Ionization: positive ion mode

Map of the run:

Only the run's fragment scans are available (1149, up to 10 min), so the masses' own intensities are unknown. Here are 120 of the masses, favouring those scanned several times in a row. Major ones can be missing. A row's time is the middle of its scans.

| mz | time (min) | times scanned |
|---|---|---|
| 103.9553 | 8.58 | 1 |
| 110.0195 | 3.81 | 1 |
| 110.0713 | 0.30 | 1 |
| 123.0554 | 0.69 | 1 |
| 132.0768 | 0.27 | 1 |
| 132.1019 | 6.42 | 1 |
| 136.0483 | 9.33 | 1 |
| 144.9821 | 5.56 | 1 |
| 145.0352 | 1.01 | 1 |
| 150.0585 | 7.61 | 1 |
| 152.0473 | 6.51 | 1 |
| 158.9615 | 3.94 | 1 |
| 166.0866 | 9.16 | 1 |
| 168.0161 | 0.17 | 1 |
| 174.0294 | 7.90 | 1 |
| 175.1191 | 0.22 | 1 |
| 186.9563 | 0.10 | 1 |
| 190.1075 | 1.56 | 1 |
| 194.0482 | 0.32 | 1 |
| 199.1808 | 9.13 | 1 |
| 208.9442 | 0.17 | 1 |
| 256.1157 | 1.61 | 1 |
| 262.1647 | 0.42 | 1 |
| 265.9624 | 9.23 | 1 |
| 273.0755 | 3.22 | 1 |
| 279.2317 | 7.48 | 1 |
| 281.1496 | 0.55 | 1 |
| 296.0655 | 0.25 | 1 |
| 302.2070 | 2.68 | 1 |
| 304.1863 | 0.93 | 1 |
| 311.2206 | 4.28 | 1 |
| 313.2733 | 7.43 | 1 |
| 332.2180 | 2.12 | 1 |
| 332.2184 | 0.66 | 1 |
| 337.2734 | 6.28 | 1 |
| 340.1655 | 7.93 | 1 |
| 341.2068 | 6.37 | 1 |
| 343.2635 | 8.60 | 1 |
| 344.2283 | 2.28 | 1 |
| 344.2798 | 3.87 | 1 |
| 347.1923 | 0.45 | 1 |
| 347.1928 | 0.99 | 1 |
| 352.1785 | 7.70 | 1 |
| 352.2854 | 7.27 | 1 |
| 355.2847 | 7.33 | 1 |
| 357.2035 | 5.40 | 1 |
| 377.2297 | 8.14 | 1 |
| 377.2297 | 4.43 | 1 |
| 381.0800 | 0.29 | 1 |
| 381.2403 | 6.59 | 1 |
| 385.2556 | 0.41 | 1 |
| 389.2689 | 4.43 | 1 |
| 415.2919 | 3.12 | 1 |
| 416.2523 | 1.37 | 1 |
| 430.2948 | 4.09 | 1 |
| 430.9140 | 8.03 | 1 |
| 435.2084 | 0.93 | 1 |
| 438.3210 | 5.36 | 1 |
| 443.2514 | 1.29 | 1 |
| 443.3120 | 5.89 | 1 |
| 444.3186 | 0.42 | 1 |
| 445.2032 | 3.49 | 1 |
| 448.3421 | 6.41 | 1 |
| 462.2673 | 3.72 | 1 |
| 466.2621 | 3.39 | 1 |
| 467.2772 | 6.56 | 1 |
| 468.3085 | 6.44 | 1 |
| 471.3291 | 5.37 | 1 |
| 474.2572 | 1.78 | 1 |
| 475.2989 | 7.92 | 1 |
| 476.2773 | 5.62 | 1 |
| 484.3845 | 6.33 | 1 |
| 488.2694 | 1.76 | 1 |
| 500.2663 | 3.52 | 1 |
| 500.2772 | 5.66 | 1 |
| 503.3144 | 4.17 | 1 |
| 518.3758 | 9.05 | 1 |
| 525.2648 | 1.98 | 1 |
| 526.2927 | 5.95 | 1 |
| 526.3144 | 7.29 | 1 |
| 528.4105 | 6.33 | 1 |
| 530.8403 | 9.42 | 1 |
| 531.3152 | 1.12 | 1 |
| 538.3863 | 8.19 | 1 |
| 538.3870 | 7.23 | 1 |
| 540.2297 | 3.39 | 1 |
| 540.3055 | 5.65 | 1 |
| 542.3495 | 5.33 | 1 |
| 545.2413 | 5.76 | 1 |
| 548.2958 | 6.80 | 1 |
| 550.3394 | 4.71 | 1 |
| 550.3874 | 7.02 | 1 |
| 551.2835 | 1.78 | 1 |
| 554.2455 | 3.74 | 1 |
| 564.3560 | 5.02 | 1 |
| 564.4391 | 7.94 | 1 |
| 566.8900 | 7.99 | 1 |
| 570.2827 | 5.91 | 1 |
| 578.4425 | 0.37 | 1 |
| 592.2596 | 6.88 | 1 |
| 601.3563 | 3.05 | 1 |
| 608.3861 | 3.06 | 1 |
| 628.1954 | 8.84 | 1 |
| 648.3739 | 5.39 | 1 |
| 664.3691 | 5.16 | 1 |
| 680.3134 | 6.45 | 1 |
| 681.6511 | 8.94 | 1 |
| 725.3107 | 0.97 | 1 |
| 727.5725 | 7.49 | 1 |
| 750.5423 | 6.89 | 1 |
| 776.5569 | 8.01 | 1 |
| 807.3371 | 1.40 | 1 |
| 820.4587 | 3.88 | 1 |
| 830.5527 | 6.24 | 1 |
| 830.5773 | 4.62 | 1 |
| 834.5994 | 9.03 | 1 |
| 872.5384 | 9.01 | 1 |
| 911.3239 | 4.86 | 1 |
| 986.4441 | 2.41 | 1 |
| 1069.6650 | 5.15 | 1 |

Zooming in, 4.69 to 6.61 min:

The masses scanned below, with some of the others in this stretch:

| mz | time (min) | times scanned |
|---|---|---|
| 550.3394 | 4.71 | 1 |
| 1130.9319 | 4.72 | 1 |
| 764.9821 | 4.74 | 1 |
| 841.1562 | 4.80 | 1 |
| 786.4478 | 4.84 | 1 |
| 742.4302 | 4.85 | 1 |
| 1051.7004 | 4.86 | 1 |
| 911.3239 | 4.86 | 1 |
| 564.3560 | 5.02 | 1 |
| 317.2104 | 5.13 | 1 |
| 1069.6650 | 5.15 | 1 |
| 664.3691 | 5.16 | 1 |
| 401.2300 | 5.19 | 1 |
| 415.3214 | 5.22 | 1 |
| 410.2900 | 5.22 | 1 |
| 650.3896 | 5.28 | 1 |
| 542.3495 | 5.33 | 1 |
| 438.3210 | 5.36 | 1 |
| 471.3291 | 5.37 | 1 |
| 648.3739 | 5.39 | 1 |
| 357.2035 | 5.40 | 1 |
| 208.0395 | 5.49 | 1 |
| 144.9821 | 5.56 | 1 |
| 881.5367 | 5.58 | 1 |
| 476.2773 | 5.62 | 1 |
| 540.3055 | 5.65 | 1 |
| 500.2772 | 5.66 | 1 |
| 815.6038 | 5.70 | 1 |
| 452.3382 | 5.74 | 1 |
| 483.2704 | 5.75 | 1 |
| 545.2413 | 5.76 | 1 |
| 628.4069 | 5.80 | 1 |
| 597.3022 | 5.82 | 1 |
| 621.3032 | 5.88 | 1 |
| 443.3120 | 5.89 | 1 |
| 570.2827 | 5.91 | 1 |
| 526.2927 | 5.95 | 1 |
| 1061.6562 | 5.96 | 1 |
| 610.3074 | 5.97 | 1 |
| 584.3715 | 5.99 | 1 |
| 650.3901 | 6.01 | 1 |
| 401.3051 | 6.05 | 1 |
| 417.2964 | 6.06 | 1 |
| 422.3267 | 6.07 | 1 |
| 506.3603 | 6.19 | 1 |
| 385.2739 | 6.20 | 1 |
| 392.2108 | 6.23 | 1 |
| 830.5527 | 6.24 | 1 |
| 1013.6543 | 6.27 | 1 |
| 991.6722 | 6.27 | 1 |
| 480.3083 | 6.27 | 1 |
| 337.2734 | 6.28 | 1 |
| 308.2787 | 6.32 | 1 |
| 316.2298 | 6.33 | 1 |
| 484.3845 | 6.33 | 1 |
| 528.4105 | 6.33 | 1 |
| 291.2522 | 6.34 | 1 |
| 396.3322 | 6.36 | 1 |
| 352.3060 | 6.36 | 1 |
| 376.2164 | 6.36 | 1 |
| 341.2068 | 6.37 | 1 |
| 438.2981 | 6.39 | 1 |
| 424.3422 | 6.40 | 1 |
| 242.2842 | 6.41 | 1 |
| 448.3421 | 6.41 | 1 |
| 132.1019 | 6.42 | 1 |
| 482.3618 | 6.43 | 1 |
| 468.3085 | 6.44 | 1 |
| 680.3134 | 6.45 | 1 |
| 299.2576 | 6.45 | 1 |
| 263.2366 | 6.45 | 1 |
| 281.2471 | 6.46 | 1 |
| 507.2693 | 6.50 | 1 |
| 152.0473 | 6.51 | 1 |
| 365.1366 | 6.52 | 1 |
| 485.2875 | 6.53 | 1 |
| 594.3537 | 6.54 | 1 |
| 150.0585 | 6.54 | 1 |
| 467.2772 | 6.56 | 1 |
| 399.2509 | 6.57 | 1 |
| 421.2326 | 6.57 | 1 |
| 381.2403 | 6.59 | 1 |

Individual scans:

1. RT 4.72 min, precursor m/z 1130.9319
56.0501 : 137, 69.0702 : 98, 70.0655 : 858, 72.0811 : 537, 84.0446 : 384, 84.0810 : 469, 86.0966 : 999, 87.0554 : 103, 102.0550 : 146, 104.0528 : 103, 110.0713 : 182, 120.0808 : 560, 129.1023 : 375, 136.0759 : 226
Fragments with one fitting formula: 136.0759 C8H10NO+, 129.1023 C6H13N2O+, 120.0808 C8H10N+, 110.0713 C5H8N3+, 102.0550 C4H8NO2+, 87.0554 C3H7N2O+, 86.0966 C5H12N+, 84.0810 C5H10N+, 84.0446 C4H6NO+, 72.0811 C4H10N+, 70.0655 C4H8N+, 69.0702 C5H9+, 56.0501 C3H6N+. Commonly read as 136.0759 (tyrosine immonium), 120.0808 (phenylalanine immonium), 110.0713 (histidine immonium), though other structures fit. No confident formula. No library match.

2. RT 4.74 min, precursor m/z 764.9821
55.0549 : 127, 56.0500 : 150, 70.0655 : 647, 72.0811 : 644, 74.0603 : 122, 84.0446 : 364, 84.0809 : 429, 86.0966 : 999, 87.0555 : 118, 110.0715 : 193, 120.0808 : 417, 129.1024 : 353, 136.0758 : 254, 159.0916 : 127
Fragments with one fitting formula: 159.0916 C10H11N2+, 136.0758 C8H10NO+, 129.1024 C6H13N2O+, 120.0808 C8H10N+, 110.0715 C5H8N3+, 87.0555 C3H7N2O+, 86.0966 C5H12N+, 84.0809 C5H10N+, 84.0446 C4H6NO+, 74.0603 C3H8NO+, 72.0811 C4H10N+, 70.0655 C4H8N+, 56.0500 C3H6N+, 55.0549 C4H7+. Commonly read as 136.0758 (tyrosine immonium), 120.0808 (phenylalanine immonium), 110.0715 (histidine immonium), though other structures fit. No confident formula. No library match.

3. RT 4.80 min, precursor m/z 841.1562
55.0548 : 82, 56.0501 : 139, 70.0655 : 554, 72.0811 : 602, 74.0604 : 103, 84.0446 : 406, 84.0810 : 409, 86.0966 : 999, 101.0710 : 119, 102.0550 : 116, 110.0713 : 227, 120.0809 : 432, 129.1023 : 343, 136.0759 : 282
Fragments with one fitting formula: 136.0759 C8H10NO+, 129.1023 C6H13N2O+, 120.0809 C8H10N+, 110.0713 C5H8N3+, 102.0550 C4H8NO2+, 101.0710 C4H9N2O+, 86.0966 C5H12N+, 84.0810 C5H10N+, 84.0446 C4H6NO+, 74.0604 C3H8NO+, 72.0811 C4H10N+, 70.0655 C4H8N+, 56.0501 C3H6N+, 55.0548 C4H7+. Commonly read as 136.0759 (tyrosine immonium), 120.0809 (phenylalanine immonium), 110.0713 (histidine immonium), though other structures fit. No confident formula. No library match.

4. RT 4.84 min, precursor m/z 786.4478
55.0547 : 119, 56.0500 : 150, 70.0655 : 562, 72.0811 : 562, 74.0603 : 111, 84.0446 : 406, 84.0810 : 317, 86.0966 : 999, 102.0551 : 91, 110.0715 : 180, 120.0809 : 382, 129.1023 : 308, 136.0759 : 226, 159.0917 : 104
Fragments with one fitting formula: 159.0917 C10H11N2+, 136.0759 C8H10NO+, 129.1023 C6H13N2O+, 120.0809 C8H10N+, 110.0715 C5H8N3+, 102.0551 C4H8NO2+, 86.0966 C5H12N+, 84.0810 C5H10N+, 84.0446 C4H6NO+, 74.0603 C3H8NO+, 72.0811 C4H10N+, 70.0655 C4H8N+, 56.0500 C3H6N+, 55.0547 C4H7+. Commonly read as 136.0759 (tyrosine immonium), 120.0809 (phenylalanine immonium), 110.0715 (histidine immonium), though other structures fit. No confident formula. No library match.

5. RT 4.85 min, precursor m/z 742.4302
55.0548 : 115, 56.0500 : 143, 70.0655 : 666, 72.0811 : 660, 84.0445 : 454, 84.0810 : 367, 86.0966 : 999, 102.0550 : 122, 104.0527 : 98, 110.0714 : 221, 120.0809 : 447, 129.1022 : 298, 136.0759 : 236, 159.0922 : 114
Fragments with one fitting formula: 159.0922 C10H11N2+, 136.0759 C8H10NO+, 120.0809 C8H10N+, 110.0714 C5H8N3+, 102.0550 C4H8NO2+, 86.0966 C5H12N+, 84.0810 C5H10N+, 84.0445 C4H6NO+, 72.0811 C4H10N+, 70.0655 C4H8N+, 56.0500 C3H6N+, 55.0548 C4H7+. Commonly read as 136.0759 (tyrosine immonium), 120.0809 (phenylalanine immonium), 110.0714 (histidine immonium), though other structures fit. No confident formula. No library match.

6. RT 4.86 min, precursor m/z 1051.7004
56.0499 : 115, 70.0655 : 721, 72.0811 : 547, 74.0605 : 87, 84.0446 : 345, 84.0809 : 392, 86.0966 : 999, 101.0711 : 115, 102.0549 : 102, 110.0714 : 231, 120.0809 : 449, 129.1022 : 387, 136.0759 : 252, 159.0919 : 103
Fragments with one fitting formula: 159.0919 C10H11N2+, 136.0759 C8H10NO+, 120.0809 C8H10N+, 110.0714 C5H8N3+, 102.0549 C4H8NO2+, 101.0711 C4H9N2O+, 86.0966 C5H12N+, 84.0809 C5H10N+, 84.0446 C4H6NO+, 74.0605 C3H8NO+, 72.0811 C4H10N+, 70.0655 C4H8N+, 56.0499 C3H6N+. Commonly read as 136.0759 (tyrosine immonium), 120.0809 (phenylalanine immonium), 110.0714 (histidine immonium), though other structures fit. No confident formula. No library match.

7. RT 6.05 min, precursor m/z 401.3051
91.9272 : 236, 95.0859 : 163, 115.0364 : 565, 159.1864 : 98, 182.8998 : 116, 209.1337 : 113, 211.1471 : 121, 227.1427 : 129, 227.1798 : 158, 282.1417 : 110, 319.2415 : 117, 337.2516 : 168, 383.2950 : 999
Ion formula C26H41O3+; adduct and structure open. Confidence 0.98.
Peak formulas, by exact mass: 95.0859: C7H11+; 209.1337: C16H17+; 227.1427: C16H19O+; 227.1798: C17H23+; 319.2415: C24H31+; 337.2516: C24H33O+; 383.2950: C26H39O2+ (H2O lost)

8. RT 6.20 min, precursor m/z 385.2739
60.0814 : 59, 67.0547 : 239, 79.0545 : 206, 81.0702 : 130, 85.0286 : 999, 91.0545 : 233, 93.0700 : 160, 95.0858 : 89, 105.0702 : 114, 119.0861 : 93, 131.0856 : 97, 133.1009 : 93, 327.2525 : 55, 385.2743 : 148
Ion formula C25H37O3+; adduct and structure open. Confidence 1.00.
Peak formulas, by exact mass: 67.0547: C5H7+; 79.0545: C6H7+; 81.0702: C6H9+; 85.0286: C4H5O2+; 91.0545: C7H7+; 93.0700: C7H9+; 95.0858: C7H11+; 105.0702: C8H9+; 119.0861: C9H11+; 131.0856: C10H11+; 133.1009: C10H13+; 385.2743: precursor

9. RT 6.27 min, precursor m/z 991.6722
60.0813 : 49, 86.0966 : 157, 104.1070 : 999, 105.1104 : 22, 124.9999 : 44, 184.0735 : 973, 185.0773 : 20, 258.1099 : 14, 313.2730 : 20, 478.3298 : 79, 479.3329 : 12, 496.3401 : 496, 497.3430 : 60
Ion formula C48H101N2O14P2+; adduct and structure open. Confidence 0.98. Likely class: Glycerophospholipids.
Peak formulas, by exact mass: 60.0813: C3H10N+; 86.0966: C5H12N+; 104.1070: C5H14NO+; 124.9999: C2H6O4P+; 184.0735: C5H15NO4P+; 496.3401: C24H51NO7P+

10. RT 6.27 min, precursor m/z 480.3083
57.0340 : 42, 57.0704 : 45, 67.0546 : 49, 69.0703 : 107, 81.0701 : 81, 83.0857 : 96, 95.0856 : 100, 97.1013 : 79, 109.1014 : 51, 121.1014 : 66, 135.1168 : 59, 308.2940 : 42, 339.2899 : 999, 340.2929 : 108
Level 3: LPE 18:1 | C23H46NO7P | [M+H]+. Double-bond position and branching are not determined.
Peak formulas, by exact mass: 57.0340: C3H5O+; 57.0704: C4H9+; 67.0546: C5H7+; 69.0703: C5H9+; 81.0701: C6H9+; 83.0857: C6H11+; 95.0856: C7H11+; 97.1013: C7H13+; 109.1014: C8H13+; 121.1014: C9H13+; 135.1168: C10H15+; 308.2940: C20H38NO+; 339.2899: C21H39O3+

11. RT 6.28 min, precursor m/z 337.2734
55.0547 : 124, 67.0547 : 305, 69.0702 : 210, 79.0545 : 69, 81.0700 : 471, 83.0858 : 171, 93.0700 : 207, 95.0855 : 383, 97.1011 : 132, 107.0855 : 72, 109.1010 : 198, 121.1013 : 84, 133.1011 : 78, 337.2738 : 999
Ion formula C21H37O3+; adduct and structure open. Confidence 1.00.
Peak formulas, by exact mass: 55.0547: C4H7+; 67.0547: C5H7+; 69.0702: C5H9+; 79.0545: C6H7+; 81.0700: C6H9+; 83.0858: C6H11+; 93.0700: C7H9+; 95.0855: C7H11+; 97.1011: C7H13+; 107.0855: C8H11+; 109.1010: C8H13+; 121.1013: C9H13+; 133.1011: C10H13+; 337.2738: precursor

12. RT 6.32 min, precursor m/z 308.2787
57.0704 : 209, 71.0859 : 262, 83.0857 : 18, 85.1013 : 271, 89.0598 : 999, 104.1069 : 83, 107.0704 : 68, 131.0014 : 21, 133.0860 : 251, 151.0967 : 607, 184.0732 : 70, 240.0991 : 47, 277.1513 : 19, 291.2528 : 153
Ion C16H38NO4+, likely [M+NH4]+ of C16H34O4; structure open. Confidence 0.96. Likely class: Organooxygen compounds.
Ranked candidates for C16H34O4 [M+NH4]+: 49% 2-[2-(2-decoxyethoxy)ethoxy]ethanol, CCCCCCCCCCOCCOCCOCCO; 14% 2-[2-[2-(8-methylnonoxy)ethoxy]ethoxy]ethanol, CC(C)CCCCCCCOCCOCCOCCO; 6% 2-[2-[2-(3-methylnonoxy)ethoxy]ethoxy]ethanol, CCCCCCC(C)CCOCCOCCOCCO; 4% 2-[2-[2-(7-methylnonoxy)ethoxy]ethoxy]ethanol, CCC(C)CCCCCCOCCOCCOCCO; 27% not listed
Peak formulas, by exact mass: 57.0704: C4H9+; 71.0859: C5H11+; 85.1013: C6H13+; 107.0704: C4H11O3+; 151.0967: C6H15O4+; 291.2528: C16H35O4+ (NH3 lost)

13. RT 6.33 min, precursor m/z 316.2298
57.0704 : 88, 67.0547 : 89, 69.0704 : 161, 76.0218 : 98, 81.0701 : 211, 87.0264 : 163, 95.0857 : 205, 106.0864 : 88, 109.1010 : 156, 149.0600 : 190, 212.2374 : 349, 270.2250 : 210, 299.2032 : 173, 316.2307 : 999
Ion C17H34NO2S+, likely [M+H]+ of C17H33NO2S; structure open. Confidence 0.94. Likely class: Carboxylic acids and derivatives.
Ranked candidates for C17H33NO2S [M+H]+: 42% 2-tridecyl-1,3-thiazolidine-4-carboxylic acid, CCCCCCCCCCCCCC1NC(C(=O)O)CS1; 58% not listed
Peak formulas, by exact mass: 57.0704: C4H9+; 67.0547: C5H7+; 69.0704: C5H9+; 76.0218: C2H6NS+; 81.0701: C6H9+; 87.0264: C4H7S+; 95.0857: C7H11+; 106.0864: C4H12NO2+; 109.1010: C8H13+; 212.2374: C14H30N+; 270.2250: C16H32NS+ (CH2O2 lost); 299.2032: C17H31O2S+ (NH3 lost); 316.2307: precursor

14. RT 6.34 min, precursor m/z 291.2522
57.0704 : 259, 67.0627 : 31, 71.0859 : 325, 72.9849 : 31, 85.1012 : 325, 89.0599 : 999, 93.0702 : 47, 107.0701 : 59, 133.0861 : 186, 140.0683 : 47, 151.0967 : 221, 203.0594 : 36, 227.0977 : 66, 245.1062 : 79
Elutes with scan 12, and the two masses fit one molecule, C16H34O4, as [M+NH4]+ there and [M+H]+ here. [M+H]+ of C16H34O4; probably 2-[2-(2-decoxyethoxy)ethoxy]ethanol, CCCCCCCCCCOCCOCCOCCO or a near isomer. Confidence 0.72. Likely class: Organooxygen compounds.
Peak formulas, by exact mass: 57.0704: C4H9+; 71.0859: C5H11+; 85.1012: C6H13+; 93.0702: C7H9+; 107.0701: C4H11O3+; 151.0967: C6H15O4+

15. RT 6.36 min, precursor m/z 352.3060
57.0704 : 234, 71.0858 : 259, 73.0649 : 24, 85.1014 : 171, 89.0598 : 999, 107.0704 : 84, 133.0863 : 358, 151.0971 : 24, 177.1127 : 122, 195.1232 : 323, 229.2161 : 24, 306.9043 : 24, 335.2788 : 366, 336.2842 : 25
Ion C18H42NO5+, likely [M+NH4]+ of C18H38O5; structure open. Confidence 0.97. Likely class: Organooxygen compounds.
Ranked candidates for C18H38O5 [M+NH4]+: 37% 2-[2-[2-(2-decoxyethoxy)ethoxy]ethoxy]ethanol, CCCCCCCCCCOCCOCCOCCOCCO; 5% 2-[2-[2-[2-(8-methylnonoxy)ethoxy]ethoxy]ethoxy]ethanol, CC(C)CCCCCCCOCCOCCOCCOCCO; 58% not listed
Peak formulas, by exact mass: 57.0704: C4H9+; 71.0858: C5H11+; 85.1014: C6H13+; 107.0704: C4H11O3+; 195.1232: C8H19O5+; 335.2788: C18H39O5+ (NH3 lost)

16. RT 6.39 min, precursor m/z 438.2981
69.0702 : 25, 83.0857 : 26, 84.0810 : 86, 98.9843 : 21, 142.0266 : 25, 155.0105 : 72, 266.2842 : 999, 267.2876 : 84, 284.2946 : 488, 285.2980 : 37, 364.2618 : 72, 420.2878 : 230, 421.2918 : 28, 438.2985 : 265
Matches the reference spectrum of LPE O-16:1: C21H44NO6P, ion [M+H]+.
Peak formulas, by exact mass: 83.0857: C6H11+; 84.0810: C5H10N+; 98.9843: H4O4P+; 142.0266: C2H9NO4P+; 155.0105: C3H8O5P+; 266.2842: C18H36N+; 284.2946: C18H38NO+; 364.2618: C18H39NO4P+ (C3H6O2 lost); 420.2878: C21H43NO5P+ (H2O lost); 438.2985: precursor

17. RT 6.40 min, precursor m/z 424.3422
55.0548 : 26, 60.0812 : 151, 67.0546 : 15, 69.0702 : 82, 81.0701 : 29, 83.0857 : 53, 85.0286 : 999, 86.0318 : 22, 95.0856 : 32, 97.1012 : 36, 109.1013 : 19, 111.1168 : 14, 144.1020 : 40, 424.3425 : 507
Ion formula C25H46NO4+; adduct and structure open. Confidence 1.00.
Peak formulas, by exact mass: 60.0812: C3H10N+; 69.0702: C5H9+; 83.0857: C6H11+; 85.0286: C4H5O2+; 144.1020: C7H14NO2+; 424.3425: precursor

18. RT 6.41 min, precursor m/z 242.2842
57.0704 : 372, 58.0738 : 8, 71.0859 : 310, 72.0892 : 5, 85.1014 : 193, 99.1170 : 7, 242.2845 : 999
Ion formula C16H36N+; adduct and structure open. Confidence 1.00. Likely class: Organonitrogen compounds.
Peak formulas, by exact mass: 57.0704: C4H9+; 71.0859: C5H11+; 85.1014: C6H13+; 242.2845: precursor

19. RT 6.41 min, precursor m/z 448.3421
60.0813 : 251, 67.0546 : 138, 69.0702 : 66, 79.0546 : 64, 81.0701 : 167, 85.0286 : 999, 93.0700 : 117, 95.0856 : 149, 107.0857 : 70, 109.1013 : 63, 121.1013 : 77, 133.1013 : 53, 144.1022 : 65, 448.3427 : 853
[M+H]+ of CAR 20:4, C27H45NO4; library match, given at the level the spectrum supports. Compound class: acylcarnitine.
Peak formulas, by exact mass: 60.0813: C3H10N+; 67.0546: C5H7+; 69.0702: C5H9+; 79.0546: C6H7+; 81.0701: C6H9+; 85.0286: C4H5O2+; 93.0700: C7H9+; 95.0856: C7H11+; 107.0857: C8H11+; 109.1013: C8H13+; 121.1013: C9H13+; 133.1013: C10H13+; 144.1022: C7H14NO2+; 448.3427: precursor

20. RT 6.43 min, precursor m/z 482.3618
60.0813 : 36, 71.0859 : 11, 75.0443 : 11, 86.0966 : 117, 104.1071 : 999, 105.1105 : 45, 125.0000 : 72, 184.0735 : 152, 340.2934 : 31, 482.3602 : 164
Lipid LPC O-16:0 (C24H52NO6P, [M+H]+), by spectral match. Branching and the place of the chain on the backbone are not determined. Class: ether lysophosphatidylcholine.
Peak formulas, by exact mass: 60.0813: C3H10N+; 75.0443: C3H7O2+; 86.0966: C5H12N+; 104.1071: C5H14NO+; 125.0000: C2H6O4P+; 184.0735: C5H15NO4P+; 482.3602: precursor

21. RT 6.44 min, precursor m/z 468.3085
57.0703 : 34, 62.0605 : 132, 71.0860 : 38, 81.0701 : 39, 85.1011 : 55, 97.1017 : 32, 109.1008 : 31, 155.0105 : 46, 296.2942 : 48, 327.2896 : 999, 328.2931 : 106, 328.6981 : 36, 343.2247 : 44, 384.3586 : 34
Fragments are those of a lysophosphatidylethanolamine. Mass fits LPE 17:0, C22H46NO7P, as [M+H]+. Branching and the place of the chain on the backbone are not determined.
Peak formulas, by exact mass: 62.0605: C2H8NO+; 85.1011: C6H13+; 155.0105: C3H8O5P+; 296.2942: C19H38NO+; 327.2896: C20H39O3+; 343.2247: C15H36O6P+

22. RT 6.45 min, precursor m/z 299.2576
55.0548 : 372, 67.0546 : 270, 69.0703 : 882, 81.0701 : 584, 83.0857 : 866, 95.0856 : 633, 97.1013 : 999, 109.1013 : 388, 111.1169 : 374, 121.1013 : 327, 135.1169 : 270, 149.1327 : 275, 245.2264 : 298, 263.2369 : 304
Ion formula C18H35O3+; adduct and structure open. Confidence 1.00.
Peak formulas, by exact mass: 55.0548: C4H7+; 67.0546: C5H7+; 69.0703: C5H9+; 81.0701: C6H9+; 83.0857: C6H11+; 95.0856: C7H11+; 97.1013: C7H13+; 109.1013: C8H13+; 111.1169: C8H15+; 121.1013: C9H13+; 135.1169: C10H15+; 149.1327: C11H17+; 245.2264: C18H29+ (3 H2O lost); 263.2369: C18H31O+ (2 H2O lost)

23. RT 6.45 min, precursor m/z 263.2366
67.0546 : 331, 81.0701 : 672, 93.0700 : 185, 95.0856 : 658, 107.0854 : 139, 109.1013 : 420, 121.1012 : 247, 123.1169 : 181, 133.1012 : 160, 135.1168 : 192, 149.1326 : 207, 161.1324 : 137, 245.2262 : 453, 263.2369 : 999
Ion formula C18H31O+; adduct and structure open. Confidence 1.00.
Peak formulas, by exact mass: 67.0546: C5H7+; 81.0701: C6H9+; 93.0700: C7H9+; 95.0856: C7H11+; 107.0854: C8H11+; 109.1013: C8H13+; 121.1012: C9H13+; 123.1169: C9H15+; 133.1012: C10H13+; 135.1168: C10H15+; 149.1326: C11H17+; 161.1324: C12H17+; 245.2262: C18H29+ (H2O lost); 263.2369: precursor

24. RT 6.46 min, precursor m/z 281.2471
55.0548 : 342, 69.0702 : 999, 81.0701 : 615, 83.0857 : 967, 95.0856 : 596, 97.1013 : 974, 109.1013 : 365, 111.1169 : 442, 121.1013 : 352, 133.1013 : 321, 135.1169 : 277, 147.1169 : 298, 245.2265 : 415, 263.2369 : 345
Ion formula C18H33O2+; adduct and structure open. Confidence 1.00. Likely class: Fatty Acyls.
Peak formulas, by exact mass: 55.0548: C4H7+; 69.0702: C5H9+; 81.0701: C6H9+; 83.0857: C6H11+; 95.0856: C7H11+; 97.1013: C7H13+; 109.1013: C8H13+; 111.1169: C8H15+; 121.1013: C9H13+; 133.1013: C10H13+; 135.1169: C10H15+; 147.1169: C11H15+; 245.2265: C18H29+ (2 H2O lost); 263.2369: C18H31O+ (H2O lost)

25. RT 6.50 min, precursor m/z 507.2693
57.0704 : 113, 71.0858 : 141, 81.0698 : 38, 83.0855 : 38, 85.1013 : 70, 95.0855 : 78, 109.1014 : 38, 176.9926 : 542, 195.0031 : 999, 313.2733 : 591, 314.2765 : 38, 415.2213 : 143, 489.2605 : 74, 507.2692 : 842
[M+Na]+ of LPG 16:0, C22H45O9P. Confidence 0.92.
Peak formulas, by exact mass: 57.0704: C4H9+; 71.0858: C5H11+; 85.1013: C6H13+; 95.0855: C7H11+; 176.9926: C3H7NaO5P+; 195.0031: C3H9NaO6P+; 313.2733: C19H37O3+; 415.2213: C19H37NaO6P+ (C3H8O3 lost); 489.2605: C22H43NaO8P+ (H2O lost); 507.2692: precursor

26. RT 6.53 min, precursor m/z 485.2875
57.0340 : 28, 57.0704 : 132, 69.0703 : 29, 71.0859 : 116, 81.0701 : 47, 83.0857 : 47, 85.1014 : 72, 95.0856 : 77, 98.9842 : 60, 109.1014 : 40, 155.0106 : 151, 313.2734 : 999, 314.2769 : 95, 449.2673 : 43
Appears at about the same time as scan 25, and the two masses fit one molecule, C22H45O9P, as [M+Na]+ there and [M+H]+ here. C22H45O9P, [M+H]+: LPG 16:0 or an isomer (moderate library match). Branching and the place of the chain on the backbone are not determined. (lysophosphatidylglycerol).
Peak formulas, by exact mass: 109.1014: C8H13+; 155.0106: C3H8O5P+; 313.2734: C19H37O3+; 449.2673: C22H42O7P+ (2 H2O lost)

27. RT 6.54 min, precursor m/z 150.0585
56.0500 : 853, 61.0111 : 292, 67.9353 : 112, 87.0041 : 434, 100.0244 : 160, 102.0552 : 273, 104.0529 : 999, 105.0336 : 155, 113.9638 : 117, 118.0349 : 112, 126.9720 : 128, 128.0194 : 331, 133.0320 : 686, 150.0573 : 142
C5H11NO2S, seen as [M+H]+; assigned to Methionine, CSCCC(N)C(=O)O. Confidence 0.97. Likely class: Carboxylic acids and derivatives.
Ranked candidates for C5H11NO2S [M+H]+: 97% Methionine, CSCCC(N)C(=O)O; 3% not listed
Peak formulas, by exact mass: 56.0500: C3H6N+ (C2H6O2S lost); 61.0111: C2H5S+ (C3H7NO2 lost); 102.0552: C4H8NO2+ (CH4S lost); 104.0529: C4H10NS+ (CH2O2 lost); 133.0320: C5H9O2S+ (NH3 lost); 150.0573: precursor

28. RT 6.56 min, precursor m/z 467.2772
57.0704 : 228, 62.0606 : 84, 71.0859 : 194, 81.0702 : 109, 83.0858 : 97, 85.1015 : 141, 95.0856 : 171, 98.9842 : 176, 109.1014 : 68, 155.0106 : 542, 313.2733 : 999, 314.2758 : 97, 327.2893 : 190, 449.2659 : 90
Tentative composition C22H44O8P+. Confidence 0.68.
Peak formulas, by exact mass: 57.0704: C4H9+; 71.0859: C5H11+; 81.0702: C6H9+; 83.0858: C6H11+; 85.1015: C6H13+; 95.0856: C7H11+; 98.9842: H4O4P+; 109.1014: C8H13+; 155.0106: C3H8O5P+; 313.2733: C19H37O3+; 327.2893: C20H39O3+; 449.2659: C22H42O7P+ (H2O lost)

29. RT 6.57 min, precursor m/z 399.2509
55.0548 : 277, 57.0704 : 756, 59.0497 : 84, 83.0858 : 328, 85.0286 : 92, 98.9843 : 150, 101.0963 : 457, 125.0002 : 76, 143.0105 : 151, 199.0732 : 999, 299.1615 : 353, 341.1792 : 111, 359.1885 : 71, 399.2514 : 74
Likely Tri(butoxyethyl)phosphate, CCCCOCCOP(=O)(OCCOCCCC)OCCOCCCC (C18H39O7P, [M+H]+). Confidence 0.86. Likely class: Organic phosphoric acids and derivatives.
Ranked candidates for C18H39O7P [M+H]+: 86% Tri(butoxyethyl)phosphate, CCCCOCCOP(=O)(OCCOCCCC)OCCOCCCC; 14% not listed
Peak formulas, by exact mass: 55.0548: C4H7+; 57.0704: C4H9+; 59.0497: C3H7O+; 83.0858: C6H11+; 85.0286: C4H5O2+; 98.9843: H4O4P+; 101.0963: C6H13O+; 125.0002: C2H6O4P+; 143.0105: C2H8O5P+; 199.0732: C6H16O5P+; 299.1615: C12H28O6P+; 399.2514: precursor

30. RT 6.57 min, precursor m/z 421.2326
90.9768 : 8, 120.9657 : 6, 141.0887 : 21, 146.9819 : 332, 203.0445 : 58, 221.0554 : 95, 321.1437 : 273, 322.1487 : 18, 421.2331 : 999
Comes out with scan 29, and the two masses fit one molecule, C18H39O7P, as [M+H]+ there and [M+Na]+ here. So this ion is probably C18H39NaO7P+.
Ranked candidates for C18H39O7P [M+Na]+: 17% Tri(butoxyethyl)phosphate, CCCCOCCOP(=O)(OCCOCCCC)OCCOCCCC; 83% not listed
Peak formulas, by exact mass: 141.0887: C6H14NaO2+; 146.9819: C2H5NaO4P+; 203.0445: C6H13NaO4P+; 221.0554: C6H15NaO5P+; 321.1437: C12H27NaO6P+; 421.2331: precursor

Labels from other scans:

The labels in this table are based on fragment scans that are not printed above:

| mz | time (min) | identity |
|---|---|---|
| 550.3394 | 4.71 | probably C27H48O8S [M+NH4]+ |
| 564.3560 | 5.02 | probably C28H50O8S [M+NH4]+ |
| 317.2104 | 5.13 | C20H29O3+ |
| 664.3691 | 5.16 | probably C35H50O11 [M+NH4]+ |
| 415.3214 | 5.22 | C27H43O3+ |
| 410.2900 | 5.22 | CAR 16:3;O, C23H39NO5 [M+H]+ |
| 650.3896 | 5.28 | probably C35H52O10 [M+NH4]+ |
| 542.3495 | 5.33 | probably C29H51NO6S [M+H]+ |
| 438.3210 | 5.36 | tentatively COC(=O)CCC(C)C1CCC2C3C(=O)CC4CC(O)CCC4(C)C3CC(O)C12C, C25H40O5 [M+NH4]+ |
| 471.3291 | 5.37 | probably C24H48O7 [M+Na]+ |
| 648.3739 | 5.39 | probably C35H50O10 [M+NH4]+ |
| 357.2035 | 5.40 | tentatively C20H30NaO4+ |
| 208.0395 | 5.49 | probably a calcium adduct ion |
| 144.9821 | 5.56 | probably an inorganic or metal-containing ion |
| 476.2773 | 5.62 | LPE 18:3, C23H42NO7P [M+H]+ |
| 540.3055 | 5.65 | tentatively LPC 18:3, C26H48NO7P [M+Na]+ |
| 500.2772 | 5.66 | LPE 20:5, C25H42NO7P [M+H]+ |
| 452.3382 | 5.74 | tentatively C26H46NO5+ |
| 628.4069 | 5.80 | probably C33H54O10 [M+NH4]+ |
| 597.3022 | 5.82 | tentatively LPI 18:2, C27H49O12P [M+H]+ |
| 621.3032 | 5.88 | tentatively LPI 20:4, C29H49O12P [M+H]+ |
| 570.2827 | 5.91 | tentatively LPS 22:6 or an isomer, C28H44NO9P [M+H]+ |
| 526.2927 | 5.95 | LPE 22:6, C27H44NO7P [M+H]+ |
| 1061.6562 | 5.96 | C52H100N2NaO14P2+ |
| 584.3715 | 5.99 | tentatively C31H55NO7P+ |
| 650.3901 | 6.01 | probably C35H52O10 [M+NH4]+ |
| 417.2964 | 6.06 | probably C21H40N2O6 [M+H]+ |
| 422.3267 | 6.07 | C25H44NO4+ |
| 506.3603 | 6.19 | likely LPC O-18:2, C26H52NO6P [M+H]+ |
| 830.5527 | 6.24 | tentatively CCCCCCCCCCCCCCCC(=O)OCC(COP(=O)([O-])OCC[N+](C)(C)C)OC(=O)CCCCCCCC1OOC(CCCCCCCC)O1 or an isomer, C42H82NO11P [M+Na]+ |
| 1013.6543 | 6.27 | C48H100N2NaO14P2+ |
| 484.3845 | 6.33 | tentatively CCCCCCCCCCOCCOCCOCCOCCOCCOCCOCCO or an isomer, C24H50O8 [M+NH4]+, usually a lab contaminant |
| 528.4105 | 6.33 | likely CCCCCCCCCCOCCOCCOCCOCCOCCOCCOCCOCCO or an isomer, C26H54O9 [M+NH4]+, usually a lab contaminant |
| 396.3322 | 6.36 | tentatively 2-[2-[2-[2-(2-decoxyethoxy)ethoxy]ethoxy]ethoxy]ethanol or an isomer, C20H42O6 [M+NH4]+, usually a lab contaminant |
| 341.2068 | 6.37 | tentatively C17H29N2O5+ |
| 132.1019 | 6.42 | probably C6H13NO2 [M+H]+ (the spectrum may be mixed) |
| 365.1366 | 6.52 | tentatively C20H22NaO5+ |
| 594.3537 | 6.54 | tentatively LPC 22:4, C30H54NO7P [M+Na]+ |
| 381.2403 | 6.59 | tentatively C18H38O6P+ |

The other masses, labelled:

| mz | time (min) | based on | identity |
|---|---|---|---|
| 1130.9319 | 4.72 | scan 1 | unknown |
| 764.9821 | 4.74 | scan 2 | unknown |
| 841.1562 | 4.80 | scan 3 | unknown |
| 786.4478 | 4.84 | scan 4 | unknown |
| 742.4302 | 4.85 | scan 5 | unknown |
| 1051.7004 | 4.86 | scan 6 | unknown |
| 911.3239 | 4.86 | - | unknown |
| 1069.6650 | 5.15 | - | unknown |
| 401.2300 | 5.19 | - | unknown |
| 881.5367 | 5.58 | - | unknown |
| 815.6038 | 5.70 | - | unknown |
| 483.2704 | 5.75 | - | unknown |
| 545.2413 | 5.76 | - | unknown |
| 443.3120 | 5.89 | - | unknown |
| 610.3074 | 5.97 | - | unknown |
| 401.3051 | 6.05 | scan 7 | C26H41O3+ |
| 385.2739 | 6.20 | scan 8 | C25H37O3+ |
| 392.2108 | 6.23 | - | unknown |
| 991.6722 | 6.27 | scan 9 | C48H101N2O14P2+ |
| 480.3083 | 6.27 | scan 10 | LPE 18:1, C23H46NO7P [M+H]+ |
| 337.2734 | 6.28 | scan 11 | C21H37O3+ |
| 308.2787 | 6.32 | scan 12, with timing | probably [M+NH4]+ of the molecule that gives 291.2522 (likely 2-[2-(2-decoxyethoxy)ethoxy]ethanol or an isomer), usually a lab contaminant |
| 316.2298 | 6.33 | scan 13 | probably C17H33NO2S [M+H]+ |
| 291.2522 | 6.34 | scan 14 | likely 2-[2-(2-decoxyethoxy)ethoxy]ethanol or an isomer, C16H34O4 [M+H]+, usually a lab contaminant |
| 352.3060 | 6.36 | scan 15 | probably C18H38O5 [M+NH4]+ |
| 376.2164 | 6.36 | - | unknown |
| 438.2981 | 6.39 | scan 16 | putatively LPE O-16:1, C21H44NO6P [M+H]+ |
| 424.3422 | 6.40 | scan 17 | C25H46NO4+ |
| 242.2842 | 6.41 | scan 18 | C16H36N+ |
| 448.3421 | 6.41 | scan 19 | putatively CAR 20:4, C27H45NO4 [M+H]+ |
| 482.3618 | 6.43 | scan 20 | putatively LPC O-16:0, C24H52NO6P [M+H]+ |
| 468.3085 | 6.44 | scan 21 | LPE 17:0, C22H46NO7P [M+H]+ |
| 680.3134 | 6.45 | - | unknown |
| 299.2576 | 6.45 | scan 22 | C18H35O3+ |
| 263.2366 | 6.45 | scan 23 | C18H31O+ |
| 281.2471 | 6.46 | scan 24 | C18H33O2+ |
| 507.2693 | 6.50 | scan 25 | LPG 16:0, C22H45O9P [M+Na]+ |
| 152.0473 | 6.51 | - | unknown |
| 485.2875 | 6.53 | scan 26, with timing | probably [M+H]+ of the molecule that gives 507.2693 (LPG 16:0) |
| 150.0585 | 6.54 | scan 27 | Methionine, C5H11NO2S [M+H]+ |
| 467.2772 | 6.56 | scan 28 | tentatively C22H44O8P+ |
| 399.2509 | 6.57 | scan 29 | likely Tri(butoxyethyl)phosphate, C18H39O7P [M+H]+, usually a lab contaminant |
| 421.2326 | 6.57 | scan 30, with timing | probably [M+Na]+ of the molecule that gives 399.2509 (likely Tri(butoxyethyl)phosphate), usually a lab contaminant |

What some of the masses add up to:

- At 6.34 min, 2 masses probably come from one molecule, likely 2-[2-(2-decoxyethoxy)ethoxy]ethanol or an isomer (C16H34O4), usually a lab contaminant: 291.2522 [M+H]+ and 308.2787 [M+NH4]+.
- At 6.50 min, 2 masses probably come from one molecule, LPG 16:0 (C22H45O9P): 507.2693 [M+Na]+ and 485.2875 [M+H]+.
- At 6.57 min, 2 masses probably come from one molecule, likely Tri(butoxyethyl)phosphate (C18H39O7P), usually a lab contaminant: 399.2509 [M+H]+ and 421.2326 [M+Na]+.